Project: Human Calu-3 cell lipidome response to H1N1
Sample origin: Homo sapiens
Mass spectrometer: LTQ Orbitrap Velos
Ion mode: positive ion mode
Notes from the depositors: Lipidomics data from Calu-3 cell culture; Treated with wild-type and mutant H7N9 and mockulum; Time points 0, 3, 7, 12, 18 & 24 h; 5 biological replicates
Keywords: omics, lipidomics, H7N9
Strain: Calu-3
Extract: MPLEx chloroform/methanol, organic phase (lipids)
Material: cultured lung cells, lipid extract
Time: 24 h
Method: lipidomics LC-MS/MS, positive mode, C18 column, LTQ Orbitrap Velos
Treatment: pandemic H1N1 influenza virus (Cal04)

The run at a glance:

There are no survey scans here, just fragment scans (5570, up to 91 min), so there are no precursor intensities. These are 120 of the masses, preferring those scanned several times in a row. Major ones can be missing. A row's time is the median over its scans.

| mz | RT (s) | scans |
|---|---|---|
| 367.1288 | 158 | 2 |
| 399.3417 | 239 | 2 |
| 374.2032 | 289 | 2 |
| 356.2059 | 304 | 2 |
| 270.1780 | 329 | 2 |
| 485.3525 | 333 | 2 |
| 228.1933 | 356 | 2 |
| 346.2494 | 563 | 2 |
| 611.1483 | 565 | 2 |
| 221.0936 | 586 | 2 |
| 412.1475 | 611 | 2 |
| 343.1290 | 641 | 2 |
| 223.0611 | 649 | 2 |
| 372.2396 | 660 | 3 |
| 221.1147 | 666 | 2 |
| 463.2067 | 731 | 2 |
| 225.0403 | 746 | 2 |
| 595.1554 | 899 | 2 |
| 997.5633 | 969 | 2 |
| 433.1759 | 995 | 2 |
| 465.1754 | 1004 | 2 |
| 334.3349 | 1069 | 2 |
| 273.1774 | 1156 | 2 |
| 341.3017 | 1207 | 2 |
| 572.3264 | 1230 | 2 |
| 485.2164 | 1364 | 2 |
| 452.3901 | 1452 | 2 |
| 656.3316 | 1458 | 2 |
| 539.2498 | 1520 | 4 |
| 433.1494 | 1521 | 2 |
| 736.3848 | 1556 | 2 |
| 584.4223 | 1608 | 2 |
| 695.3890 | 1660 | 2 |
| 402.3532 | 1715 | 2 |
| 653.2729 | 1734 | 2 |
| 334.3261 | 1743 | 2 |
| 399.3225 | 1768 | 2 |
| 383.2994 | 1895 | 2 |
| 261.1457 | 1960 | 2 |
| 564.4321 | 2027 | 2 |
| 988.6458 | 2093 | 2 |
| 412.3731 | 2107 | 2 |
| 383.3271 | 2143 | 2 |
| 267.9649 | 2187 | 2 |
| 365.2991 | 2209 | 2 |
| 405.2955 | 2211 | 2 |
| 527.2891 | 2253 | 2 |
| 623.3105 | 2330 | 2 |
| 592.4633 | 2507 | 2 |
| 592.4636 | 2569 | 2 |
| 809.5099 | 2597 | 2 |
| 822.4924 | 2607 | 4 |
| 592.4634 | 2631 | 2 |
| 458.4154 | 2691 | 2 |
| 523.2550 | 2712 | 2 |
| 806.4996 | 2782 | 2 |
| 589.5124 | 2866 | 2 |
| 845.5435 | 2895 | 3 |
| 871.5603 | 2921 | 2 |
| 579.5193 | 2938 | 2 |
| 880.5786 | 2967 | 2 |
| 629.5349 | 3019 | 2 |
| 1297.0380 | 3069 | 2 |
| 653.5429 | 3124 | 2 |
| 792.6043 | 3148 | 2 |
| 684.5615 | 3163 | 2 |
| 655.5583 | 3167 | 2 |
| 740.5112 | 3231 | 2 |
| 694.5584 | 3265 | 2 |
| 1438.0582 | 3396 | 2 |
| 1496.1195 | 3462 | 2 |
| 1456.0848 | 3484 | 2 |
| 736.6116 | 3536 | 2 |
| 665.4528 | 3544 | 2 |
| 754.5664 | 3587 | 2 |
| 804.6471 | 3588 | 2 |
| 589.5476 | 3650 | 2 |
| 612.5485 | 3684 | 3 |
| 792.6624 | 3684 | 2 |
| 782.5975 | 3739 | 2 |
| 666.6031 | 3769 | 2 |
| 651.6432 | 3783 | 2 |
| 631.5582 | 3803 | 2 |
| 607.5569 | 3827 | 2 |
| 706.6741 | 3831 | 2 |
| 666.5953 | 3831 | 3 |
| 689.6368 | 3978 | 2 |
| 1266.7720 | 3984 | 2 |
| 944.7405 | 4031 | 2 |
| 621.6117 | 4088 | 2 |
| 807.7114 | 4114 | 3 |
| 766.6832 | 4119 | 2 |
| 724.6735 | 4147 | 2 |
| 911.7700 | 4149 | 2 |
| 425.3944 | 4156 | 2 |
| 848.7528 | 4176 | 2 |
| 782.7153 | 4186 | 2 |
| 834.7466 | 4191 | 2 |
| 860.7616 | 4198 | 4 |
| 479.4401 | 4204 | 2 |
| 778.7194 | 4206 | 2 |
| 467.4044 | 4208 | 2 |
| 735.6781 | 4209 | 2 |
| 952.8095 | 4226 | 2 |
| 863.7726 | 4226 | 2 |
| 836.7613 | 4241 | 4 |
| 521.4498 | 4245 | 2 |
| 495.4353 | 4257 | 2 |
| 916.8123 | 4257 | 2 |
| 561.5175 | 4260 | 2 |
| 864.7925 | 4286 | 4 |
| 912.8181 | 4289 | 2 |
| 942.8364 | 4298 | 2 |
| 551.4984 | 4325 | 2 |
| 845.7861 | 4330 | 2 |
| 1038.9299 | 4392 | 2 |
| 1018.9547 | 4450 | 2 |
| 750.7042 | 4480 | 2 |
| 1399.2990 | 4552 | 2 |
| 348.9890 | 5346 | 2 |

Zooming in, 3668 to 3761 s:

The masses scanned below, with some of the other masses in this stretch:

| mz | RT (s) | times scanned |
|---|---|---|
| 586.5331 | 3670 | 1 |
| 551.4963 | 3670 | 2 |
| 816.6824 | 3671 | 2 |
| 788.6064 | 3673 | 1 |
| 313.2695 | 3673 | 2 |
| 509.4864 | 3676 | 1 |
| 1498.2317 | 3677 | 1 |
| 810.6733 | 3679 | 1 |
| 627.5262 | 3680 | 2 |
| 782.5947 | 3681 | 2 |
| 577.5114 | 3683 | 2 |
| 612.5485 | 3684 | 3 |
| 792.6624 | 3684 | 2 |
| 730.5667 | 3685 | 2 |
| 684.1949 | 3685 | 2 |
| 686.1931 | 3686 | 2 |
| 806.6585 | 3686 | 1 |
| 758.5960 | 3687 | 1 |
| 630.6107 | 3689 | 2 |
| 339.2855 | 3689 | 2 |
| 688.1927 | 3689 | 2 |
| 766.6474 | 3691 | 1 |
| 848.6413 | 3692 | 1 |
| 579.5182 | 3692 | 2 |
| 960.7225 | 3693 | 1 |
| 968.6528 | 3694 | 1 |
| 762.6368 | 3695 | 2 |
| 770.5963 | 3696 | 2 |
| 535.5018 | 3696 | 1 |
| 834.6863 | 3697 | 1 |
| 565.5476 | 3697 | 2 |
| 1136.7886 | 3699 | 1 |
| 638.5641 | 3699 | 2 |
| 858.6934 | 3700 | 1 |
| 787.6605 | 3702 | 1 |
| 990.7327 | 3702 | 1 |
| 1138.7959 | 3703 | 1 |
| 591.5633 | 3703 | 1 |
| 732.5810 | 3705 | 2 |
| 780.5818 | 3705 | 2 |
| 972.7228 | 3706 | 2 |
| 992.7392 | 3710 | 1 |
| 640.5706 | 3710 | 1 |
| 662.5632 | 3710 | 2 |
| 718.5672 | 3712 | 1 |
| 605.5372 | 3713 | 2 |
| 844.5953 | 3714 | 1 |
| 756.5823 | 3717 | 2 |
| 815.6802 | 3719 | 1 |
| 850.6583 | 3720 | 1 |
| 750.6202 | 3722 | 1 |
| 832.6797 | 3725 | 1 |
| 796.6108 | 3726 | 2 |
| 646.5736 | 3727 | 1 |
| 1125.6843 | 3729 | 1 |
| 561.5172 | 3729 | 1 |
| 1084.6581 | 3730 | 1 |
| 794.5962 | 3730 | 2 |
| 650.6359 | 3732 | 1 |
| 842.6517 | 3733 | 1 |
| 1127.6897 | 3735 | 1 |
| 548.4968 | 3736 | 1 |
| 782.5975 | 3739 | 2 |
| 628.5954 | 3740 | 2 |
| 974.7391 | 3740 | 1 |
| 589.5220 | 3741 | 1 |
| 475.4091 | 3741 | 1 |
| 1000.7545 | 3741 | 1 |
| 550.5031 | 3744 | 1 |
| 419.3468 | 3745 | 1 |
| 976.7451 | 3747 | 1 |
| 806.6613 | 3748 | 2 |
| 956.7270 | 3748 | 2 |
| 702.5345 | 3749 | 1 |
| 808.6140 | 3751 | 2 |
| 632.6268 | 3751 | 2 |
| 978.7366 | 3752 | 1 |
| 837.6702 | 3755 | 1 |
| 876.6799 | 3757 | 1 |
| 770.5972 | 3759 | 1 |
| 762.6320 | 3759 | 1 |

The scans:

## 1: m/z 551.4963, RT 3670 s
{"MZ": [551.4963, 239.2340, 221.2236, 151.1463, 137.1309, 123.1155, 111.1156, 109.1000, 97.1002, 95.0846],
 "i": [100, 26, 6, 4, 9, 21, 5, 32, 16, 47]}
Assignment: Composition C35H67O4+; not identified further. Confidence 1.00. Class: Glycerolipids.
Peak formulas, by exact mass: 95.0846 C7H11+ | 97.1002 C7H13+ | 109.1000 C8H13+ | 111.1156 C8H15+ | 123.1155 C9H15+ | 137.1309 C10H17+ | 151.1463 C11H19+ | 221.2236 C16H29+ | 239.2340 C16H31O+ | 551.4963 precursor

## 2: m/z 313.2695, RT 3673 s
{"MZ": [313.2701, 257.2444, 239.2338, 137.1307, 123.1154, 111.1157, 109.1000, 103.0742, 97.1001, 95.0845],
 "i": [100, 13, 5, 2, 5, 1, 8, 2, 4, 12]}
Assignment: Probably MG 16:0, C19H38O4, as [M+H-H2O]+. Confidence 0.74.
Peak formulas, by exact mass: 95.0845 C7H11+ | 97.1001 C7H13+ | 103.0742 C5H11O2+ | 109.1000 C8H13+ | 111.1157 C8H15+ | 123.1154 C9H15+ | 137.1307 C10H17+ | 239.2338 C16H31O+ (C3H6O2 lost) | 257.2444 C16H33O2+ (C3H4O lost) | 313.2701 precursor

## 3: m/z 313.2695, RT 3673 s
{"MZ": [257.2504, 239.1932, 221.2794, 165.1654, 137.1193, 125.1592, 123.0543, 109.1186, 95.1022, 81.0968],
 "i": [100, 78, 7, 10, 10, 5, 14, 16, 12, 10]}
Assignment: Composition C19H37O3+; not identified further. This scan alone may not settle the call. Much of the strong signal is not assigned to this ion.

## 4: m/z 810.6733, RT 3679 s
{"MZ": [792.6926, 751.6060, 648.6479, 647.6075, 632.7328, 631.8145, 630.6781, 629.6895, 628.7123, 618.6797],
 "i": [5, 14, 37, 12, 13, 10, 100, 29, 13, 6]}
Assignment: Ion formula probably C48H92NO8+. This scan alone may not settle the call.

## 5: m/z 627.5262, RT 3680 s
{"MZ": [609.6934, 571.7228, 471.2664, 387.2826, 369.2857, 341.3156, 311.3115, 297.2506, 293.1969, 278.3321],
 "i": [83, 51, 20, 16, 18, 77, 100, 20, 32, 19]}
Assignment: Composition C39H72NaO4+; not identified further. This ion alone may not settle the call.

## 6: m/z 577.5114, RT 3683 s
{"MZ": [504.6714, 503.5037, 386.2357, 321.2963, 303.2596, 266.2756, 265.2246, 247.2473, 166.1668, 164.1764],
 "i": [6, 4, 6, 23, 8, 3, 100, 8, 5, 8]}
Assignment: Composition C37H69O4+; not identified further. This scan alone may not settle the call.

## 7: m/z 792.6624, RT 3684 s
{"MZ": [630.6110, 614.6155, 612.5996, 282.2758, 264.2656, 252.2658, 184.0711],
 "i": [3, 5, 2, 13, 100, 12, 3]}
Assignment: Probably HexCer 42:2;O2, C48H91NO8, as [M+H-H2O]+. Confidence 0.82.
Peak formulas, by exact mass: 252.2658 C17H34N+ | 264.2656 C18H34N+ | 282.2758 C18H36NO+ | 614.6155 C42H80NO+

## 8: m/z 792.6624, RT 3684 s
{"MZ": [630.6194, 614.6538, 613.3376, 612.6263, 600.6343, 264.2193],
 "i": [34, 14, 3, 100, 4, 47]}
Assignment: Composition C48H90NO7+; not identified further. This scan alone may not settle the call.

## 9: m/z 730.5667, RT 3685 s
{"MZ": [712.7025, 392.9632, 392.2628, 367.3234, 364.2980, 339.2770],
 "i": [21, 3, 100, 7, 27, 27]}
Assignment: Ion formula probably C41H81NO7P+.

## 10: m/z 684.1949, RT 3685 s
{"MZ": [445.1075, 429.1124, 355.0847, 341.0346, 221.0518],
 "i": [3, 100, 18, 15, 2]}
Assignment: Likely siloxane background ion. This scan alone may not settle the call. Confidence 0.93.

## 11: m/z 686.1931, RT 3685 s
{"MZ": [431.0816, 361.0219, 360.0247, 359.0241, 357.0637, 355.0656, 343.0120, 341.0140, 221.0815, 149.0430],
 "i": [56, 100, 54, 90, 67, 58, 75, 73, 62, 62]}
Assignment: Small ions: 149.0430 C5H9O5+. No formula scored well. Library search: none.

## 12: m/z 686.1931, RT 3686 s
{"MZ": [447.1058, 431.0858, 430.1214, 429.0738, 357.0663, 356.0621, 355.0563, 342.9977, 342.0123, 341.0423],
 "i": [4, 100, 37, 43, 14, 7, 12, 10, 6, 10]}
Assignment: Likely siloxane background ion. This scan alone may not settle the call. Confidence 0.93.

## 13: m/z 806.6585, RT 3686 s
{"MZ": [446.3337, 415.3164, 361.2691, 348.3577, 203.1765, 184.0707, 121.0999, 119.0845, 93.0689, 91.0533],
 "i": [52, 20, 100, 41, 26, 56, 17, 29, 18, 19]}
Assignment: Small ions: 121.0999 C9H13+, 119.0845 C9H11+, 93.0689 C7H9+, 91.0533 C7H7+. Often a marker: 91.0533 (benzyl or tropylium); isomers are possible. No formula scored well. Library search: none.

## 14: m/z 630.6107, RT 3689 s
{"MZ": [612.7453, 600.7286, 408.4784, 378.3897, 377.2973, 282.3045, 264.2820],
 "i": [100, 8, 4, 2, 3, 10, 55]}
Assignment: Composition C42H80NO2+; not identified further. This scan alone may not settle the call. Much of the strong signal is not assigned to this ion.

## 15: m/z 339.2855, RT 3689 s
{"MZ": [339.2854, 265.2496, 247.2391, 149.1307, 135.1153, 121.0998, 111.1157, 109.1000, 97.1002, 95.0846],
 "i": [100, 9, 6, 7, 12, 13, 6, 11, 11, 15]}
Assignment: Tentatively the lipid MG 18:1 (C21H40O4, [M+H-H2O]+). Confidence 0.63.
Peak formulas, by exact mass: 95.0846 C7H11+ | 97.1002 C7H13+ | 109.1000 C8H13+ | 111.1157 C8H15+ | 121.0998 C9H13+ | 135.1153 C10H15+ | 149.1307 C11H17+ | 247.2391 C18H31+ (C3H8O3 lost) | 265.2496 C18H33O+ (C3H6O2 lost) | 339.2854 precursor

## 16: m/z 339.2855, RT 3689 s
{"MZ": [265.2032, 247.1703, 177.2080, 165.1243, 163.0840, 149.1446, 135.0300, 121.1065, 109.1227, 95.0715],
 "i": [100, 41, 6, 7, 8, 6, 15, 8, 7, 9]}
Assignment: Composition C21H39O3+; not identified further. This scan alone may not settle the call. Much of the strong signal is not assigned to this ion.

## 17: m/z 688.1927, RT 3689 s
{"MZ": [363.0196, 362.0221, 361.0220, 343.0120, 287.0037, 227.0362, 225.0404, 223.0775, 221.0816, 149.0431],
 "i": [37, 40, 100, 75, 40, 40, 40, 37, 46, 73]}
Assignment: Small ions: 149.0431 C5H9O5+. No formula scored well. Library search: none.

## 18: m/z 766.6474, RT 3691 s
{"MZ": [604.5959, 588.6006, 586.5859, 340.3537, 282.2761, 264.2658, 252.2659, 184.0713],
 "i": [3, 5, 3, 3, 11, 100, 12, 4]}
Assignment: Ion C46H88NO7+, likely [M+H-H2O]+ of C46H89NO8; structure open. Confidence 0.99. Class: Sphingolipids.
Peak formulas, by exact mass: 252.2659 C17H34N+ | 264.2658 C18H34N+ | 282.2761 C18H36NO+ | 588.6006 C40H78NO+

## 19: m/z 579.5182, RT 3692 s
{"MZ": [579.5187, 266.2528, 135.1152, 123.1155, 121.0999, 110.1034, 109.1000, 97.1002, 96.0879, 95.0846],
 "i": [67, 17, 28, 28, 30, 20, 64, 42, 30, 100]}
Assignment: Small ions: 135.1152 C10H15+, 123.1155 C9H15+, 121.0999 C9H13+, 109.1000 C8H13+, 97.1002 C7H13+, 95.0846 C7H11+. No formula scored well. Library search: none.

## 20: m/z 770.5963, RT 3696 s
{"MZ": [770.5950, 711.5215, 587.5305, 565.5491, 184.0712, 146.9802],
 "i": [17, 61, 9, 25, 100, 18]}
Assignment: Ion formula probably C42H86NNaO7P+. Confidence 0.81. Class: Glycerophospholipids.
Peak formulas, by exact mass: 146.9802 C2H5NaO4P+ | 565.5491 C37H73O3+ | 587.5305 C37H72NaO3+ | 711.5215 C39H77NaO7P+ (C3H9N lost) | 770.5950 precursor

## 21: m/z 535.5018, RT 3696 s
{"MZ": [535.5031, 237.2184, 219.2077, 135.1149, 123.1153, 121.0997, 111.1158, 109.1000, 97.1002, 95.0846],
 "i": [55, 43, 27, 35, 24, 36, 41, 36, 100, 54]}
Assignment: Ion formula probably C35H67O3+. Confidence 0.58.
Peak formulas, by exact mass: 95.0846 C7H11+ | 97.1002 C7H13+ | 109.1000 C8H13+ | 111.1158 C8H15+ | 121.0997 C9H13+ | 123.1153 C9H15+ | 135.1149 C10H15+ | 219.2077 C16H27+ | 237.2184 C16H29O+ | 535.5031 precursor

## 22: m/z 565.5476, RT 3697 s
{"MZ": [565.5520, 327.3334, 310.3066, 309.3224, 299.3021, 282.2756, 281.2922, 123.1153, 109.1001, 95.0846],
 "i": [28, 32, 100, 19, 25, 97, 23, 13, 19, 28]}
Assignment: Small ions: 123.1153 C9H15+, 109.1001 C8H13+, 95.0846 C7H11+. No formula scored well. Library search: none.

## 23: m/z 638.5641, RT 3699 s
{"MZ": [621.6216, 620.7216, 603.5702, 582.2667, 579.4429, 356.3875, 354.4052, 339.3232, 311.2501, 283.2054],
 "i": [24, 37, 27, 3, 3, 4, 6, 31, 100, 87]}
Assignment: Composition C39H76NO5+; not identified further. This scan alone may not settle the call. Much of the strong signal is not assigned to this ion.

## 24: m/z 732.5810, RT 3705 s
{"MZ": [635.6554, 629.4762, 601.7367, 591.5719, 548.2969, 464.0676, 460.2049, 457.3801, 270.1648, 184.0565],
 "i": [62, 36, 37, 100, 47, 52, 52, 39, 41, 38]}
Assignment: Ion formula probably C41H83NO7P+. This scan alone may not settle the call.

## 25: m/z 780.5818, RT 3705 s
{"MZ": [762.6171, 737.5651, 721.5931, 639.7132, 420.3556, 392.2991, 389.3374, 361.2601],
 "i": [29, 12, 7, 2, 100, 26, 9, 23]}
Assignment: Composition C45H83NO7P+; not identified further. Confidence 0.97. Class: Glycerophospholipids. This scan alone may not settle the call.
Peak formulas, by exact mass: 389.3374 C26H45O2+ | 420.3556 C23H51NO3P+ | 737.5651 C43H80NO6P+•

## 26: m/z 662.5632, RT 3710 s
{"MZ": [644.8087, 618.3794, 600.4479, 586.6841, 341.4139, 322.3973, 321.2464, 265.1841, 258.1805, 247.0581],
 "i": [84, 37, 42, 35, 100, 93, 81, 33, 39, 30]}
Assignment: Composition C41H76NO5+; not identified further. This scan alone may not settle the call.

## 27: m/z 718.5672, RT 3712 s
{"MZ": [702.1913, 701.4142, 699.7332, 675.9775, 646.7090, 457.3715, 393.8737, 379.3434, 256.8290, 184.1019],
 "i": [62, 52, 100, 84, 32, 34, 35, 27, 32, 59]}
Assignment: Ion formula probably C40H81NO7P+. This scan alone may not settle the call.

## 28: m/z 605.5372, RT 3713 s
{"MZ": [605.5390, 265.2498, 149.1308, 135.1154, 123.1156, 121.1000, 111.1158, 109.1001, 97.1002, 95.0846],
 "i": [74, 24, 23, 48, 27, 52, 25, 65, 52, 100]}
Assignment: Small ions: 149.1308 C11H17+, 135.1154 C10H15+, 123.1156 C9H15+, 121.1000 C9H13+, 111.1158 C8H15+, 109.1001 C8H13+, 97.1002 C7H13+, 95.0846 C7H11+. No formula scored well. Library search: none.

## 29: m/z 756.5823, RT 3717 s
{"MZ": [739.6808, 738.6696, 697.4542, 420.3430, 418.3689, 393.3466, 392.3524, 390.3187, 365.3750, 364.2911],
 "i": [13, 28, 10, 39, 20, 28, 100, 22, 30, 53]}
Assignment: Composition C43H83NO7P+; not identified further. Confidence 0.98. Class: Glycerophospholipids. This scan alone may not settle the call.
Peak formulas, by exact mass: 393.3466 C29H45+ | 420.3430 C26H46NO3+

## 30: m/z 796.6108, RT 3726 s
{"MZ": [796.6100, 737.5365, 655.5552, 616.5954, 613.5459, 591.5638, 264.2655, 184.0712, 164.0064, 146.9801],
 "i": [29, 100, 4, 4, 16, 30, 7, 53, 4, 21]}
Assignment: Ion formula probably C44H88NNaO7P+. Confidence 0.80. Class: Glycerophospholipids.
Peak formulas, by exact mass: 146.9801 C2H5NaO4P+ | 164.0064 C2H8NNaO4P+ | 264.2655 C18H34N+ | 613.5459 C39H74NaO3+ | 737.5365 C41H79NaO7P+ (C3H9N lost) | 796.6100 precursor

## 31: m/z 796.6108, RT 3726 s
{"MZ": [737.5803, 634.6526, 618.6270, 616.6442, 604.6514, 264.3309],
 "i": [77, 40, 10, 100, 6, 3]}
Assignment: Ion formula probably C44H88NNaO7P+. This scan alone may not settle the call.

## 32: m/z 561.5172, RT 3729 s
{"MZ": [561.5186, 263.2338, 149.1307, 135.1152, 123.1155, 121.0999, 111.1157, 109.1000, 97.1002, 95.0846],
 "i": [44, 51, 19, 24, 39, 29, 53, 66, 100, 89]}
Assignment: Small ions: 149.1307 C11H17+, 135.1152 C10H15+, 123.1155 C9H15+, 121.0999 C9H13+, 111.1157 C8H15+, 109.1000 C8H13+, 97.1002 C7H13+, 95.0846 C7H11+. Ranked ion formulas (unconfirmed): C37H69O3+, score 0.26. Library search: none.

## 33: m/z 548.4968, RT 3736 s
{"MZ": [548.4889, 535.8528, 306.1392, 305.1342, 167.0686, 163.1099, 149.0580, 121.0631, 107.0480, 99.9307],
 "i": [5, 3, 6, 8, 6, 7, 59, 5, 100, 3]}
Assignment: [M+NH4]+ of C35H62O3; a weak lead is Irganox 1076, CCCCCCCCCCCCCCCCCCOC(=O)CCc1cc(C(C)(C)C)c(O)c(C(C)(C)C)c1 or something close to it. Confidence 0.55. Class: Fatty Acyls.
Peak formulas, by exact mass: 107.0480 C7H7O+ | 121.0631 C8H9O+ | 149.0580 C9H9O2+ | 163.1099 C11H15O+ | 167.0686 C9H11O3+

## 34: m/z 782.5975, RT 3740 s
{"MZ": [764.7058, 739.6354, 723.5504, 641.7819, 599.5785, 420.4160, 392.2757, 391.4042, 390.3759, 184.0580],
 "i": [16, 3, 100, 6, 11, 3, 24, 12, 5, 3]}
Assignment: Composition C45H85NO7P+; not identified further. This scan alone may not settle the call.

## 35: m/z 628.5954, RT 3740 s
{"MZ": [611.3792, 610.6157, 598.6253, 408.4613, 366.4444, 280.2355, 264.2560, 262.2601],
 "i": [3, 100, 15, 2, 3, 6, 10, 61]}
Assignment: Composition C42H78NO2+; not identified further. This scan alone may not settle the call. Much of the strong signal is not assigned to this ion.

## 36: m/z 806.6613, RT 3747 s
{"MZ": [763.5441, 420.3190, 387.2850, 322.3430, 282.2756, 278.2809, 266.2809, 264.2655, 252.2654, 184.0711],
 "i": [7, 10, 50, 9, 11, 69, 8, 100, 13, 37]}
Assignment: No formula scored well. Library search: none.

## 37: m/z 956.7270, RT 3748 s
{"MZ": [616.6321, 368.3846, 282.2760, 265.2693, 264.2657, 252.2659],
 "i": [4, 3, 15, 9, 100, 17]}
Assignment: Tentatively the lipid Hex2Cer 42:1;O2 (C54H103NO13, [M+H-H2O]+). Confidence 0.67.
Peak formulas, by exact mass: 252.2659 C17H34N+ | 264.2657 C18H34N+ | 282.2760 C18H36NO+ | 616.6321 C42H82NO+

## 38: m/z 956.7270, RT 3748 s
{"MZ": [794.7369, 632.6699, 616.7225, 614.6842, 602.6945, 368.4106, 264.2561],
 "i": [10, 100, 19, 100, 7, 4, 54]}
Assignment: Composition C54H102NO12+; not identified further. This scan alone may not settle the call.

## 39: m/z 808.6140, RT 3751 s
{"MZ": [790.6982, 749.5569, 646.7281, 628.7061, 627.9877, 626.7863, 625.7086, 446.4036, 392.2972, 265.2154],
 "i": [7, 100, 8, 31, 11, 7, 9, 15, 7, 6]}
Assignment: Composition C47H87NO7P+; not identified further. This scan alone may not settle the call. Much of the strong signal is not assigned to this ion.

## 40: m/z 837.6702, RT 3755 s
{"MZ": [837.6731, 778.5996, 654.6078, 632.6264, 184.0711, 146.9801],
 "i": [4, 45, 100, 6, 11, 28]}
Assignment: Probably SM 42:1;O2, C47H95N2O6P, as [M+Na]+. Confidence 0.82.
Peak formulas, by exact mass: 146.9801 C2H5NaO4P+ | 654.6078 C42H81NNaO2+ | 778.5996 C44H86NNaO6P+ (C3H9N lost) | 837.6731 precursor

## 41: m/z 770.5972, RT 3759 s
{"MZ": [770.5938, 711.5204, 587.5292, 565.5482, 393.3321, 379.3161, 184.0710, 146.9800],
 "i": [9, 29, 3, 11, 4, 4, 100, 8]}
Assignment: Ion formula probably C42H86NNaO7P+. Confidence 0.81. Class: Glycerophospholipids.
Peak formulas, by exact mass: 146.9800 C2H5NaO4P+ | 379.3161 C24H43O3+ | 565.5482 C37H73O3+ | 711.5204 C39H77NaO7P+ (C3H9N lost) | 770.5938 precursor

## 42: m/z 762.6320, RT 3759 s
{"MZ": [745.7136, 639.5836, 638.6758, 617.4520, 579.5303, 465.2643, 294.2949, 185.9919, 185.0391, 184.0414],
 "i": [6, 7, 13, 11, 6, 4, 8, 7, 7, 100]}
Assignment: Tentatively the lipid PC O-35:0 (C43H88NO7P, [M+H]+). This scan alone may not settle the call. Confidence 0.61.
Peak formulas, by exact mass: 638.6758 C42H88NO2+

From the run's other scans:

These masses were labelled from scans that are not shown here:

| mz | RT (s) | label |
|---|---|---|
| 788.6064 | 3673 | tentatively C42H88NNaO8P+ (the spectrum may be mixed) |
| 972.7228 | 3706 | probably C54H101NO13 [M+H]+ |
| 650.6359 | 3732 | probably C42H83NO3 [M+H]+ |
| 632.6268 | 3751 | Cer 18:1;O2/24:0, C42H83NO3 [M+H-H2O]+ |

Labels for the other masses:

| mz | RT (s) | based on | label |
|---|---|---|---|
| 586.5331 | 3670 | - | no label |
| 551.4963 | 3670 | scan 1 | C35H67O4+ |
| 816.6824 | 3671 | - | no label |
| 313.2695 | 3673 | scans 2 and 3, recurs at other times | likely MG 16:0, C19H38O4 [M+H-H2O]+ (perhaps background, or a peak's tail) |
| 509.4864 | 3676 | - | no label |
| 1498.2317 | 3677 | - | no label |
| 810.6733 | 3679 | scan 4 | tentatively C48H92NO8+ |
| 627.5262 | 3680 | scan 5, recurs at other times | probably C39H72NaO4+ (perhaps background, or a peak's tail) |
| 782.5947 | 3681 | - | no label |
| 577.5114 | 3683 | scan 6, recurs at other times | probably C37H69O4+ (perhaps background, or a peak's tail) |
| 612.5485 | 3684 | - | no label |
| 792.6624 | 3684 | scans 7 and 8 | likely HexCer 42:2;O2, C48H91NO8 [M+H-H2O]+ |
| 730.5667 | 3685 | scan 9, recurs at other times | tentatively C41H81NO7P+ (perhaps background, or a peak's tail) |
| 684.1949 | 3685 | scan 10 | probably a siloxane background ion |
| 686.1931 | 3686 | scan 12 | probably a siloxane background ion |
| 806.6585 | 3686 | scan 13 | no label |
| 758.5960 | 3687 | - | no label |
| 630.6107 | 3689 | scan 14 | probably C42H80NO2+ (the spectrum may be mixed) |
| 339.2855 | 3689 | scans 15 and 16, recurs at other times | tentatively MG 18:1, C21H40O4 [M+H-H2O]+ (perhaps background, or a peak's tail) |
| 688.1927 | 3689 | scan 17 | no label |
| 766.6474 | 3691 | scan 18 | probably C46H89NO8 [M+H-H2O]+ |
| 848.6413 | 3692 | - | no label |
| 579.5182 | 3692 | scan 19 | no label |
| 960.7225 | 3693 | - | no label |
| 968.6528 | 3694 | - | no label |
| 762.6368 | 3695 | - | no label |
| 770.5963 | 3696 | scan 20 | tentatively C42H86NNaO7P+ |
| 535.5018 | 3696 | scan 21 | tentatively C35H67O3+ |
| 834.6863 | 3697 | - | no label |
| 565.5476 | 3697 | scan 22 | no label |
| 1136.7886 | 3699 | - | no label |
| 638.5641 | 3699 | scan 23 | probably C39H76NO5+ (the spectrum may be mixed) |
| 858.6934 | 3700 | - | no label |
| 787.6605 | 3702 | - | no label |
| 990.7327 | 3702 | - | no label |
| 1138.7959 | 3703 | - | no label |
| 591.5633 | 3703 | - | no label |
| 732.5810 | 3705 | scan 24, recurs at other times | tentatively C41H83NO7P+ (perhaps background, or a peak's tail) |
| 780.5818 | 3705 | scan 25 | probably C45H83NO7P+ |
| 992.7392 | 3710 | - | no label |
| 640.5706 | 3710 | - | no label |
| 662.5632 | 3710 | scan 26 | probably C41H76NO5+ |
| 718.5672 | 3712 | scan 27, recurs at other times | tentatively C40H81NO7P+ (perhaps background, or a peak's tail) |
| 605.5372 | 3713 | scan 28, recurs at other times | no label (perhaps background, or a peak's tail) |
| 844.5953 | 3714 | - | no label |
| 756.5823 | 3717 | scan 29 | probably C43H83NO7P+ |
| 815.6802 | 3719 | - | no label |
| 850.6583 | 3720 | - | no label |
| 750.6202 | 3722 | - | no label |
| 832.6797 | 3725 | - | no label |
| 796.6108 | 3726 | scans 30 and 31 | tentatively C44H88NNaO7P+ |
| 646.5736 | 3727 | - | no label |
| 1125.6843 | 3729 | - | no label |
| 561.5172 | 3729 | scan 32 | no label |
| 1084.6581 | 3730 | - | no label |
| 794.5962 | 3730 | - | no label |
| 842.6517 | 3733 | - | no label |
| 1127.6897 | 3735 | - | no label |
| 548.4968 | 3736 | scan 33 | tentatively Irganox 1076 or an isomer, C35H62O3 [M+NH4]+, usually a lab contaminant |
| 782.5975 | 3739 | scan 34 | probably C45H85NO7P+ |
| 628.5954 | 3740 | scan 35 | probably C42H78NO2+ (the spectrum may be mixed) |
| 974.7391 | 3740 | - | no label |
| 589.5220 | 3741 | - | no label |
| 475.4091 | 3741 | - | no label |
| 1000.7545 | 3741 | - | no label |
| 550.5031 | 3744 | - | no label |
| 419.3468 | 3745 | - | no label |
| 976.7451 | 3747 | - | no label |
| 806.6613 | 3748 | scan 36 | no label |
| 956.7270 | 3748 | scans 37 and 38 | tentatively Hex2Cer 42:1;O2, C54H103NO13 [M+H-H2O]+ |
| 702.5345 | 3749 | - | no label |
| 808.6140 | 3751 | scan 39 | probably C47H87NO7P+ (the spectrum may be mixed) |
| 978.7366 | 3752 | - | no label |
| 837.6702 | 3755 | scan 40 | likely SM 42:1;O2, C47H95N2O6P [M+Na]+ |
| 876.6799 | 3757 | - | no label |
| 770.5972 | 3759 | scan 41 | tentatively C42H86NNaO7P+ |
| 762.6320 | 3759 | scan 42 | tentatively PC O-35:0, C43H88NO7P [M+H]+ |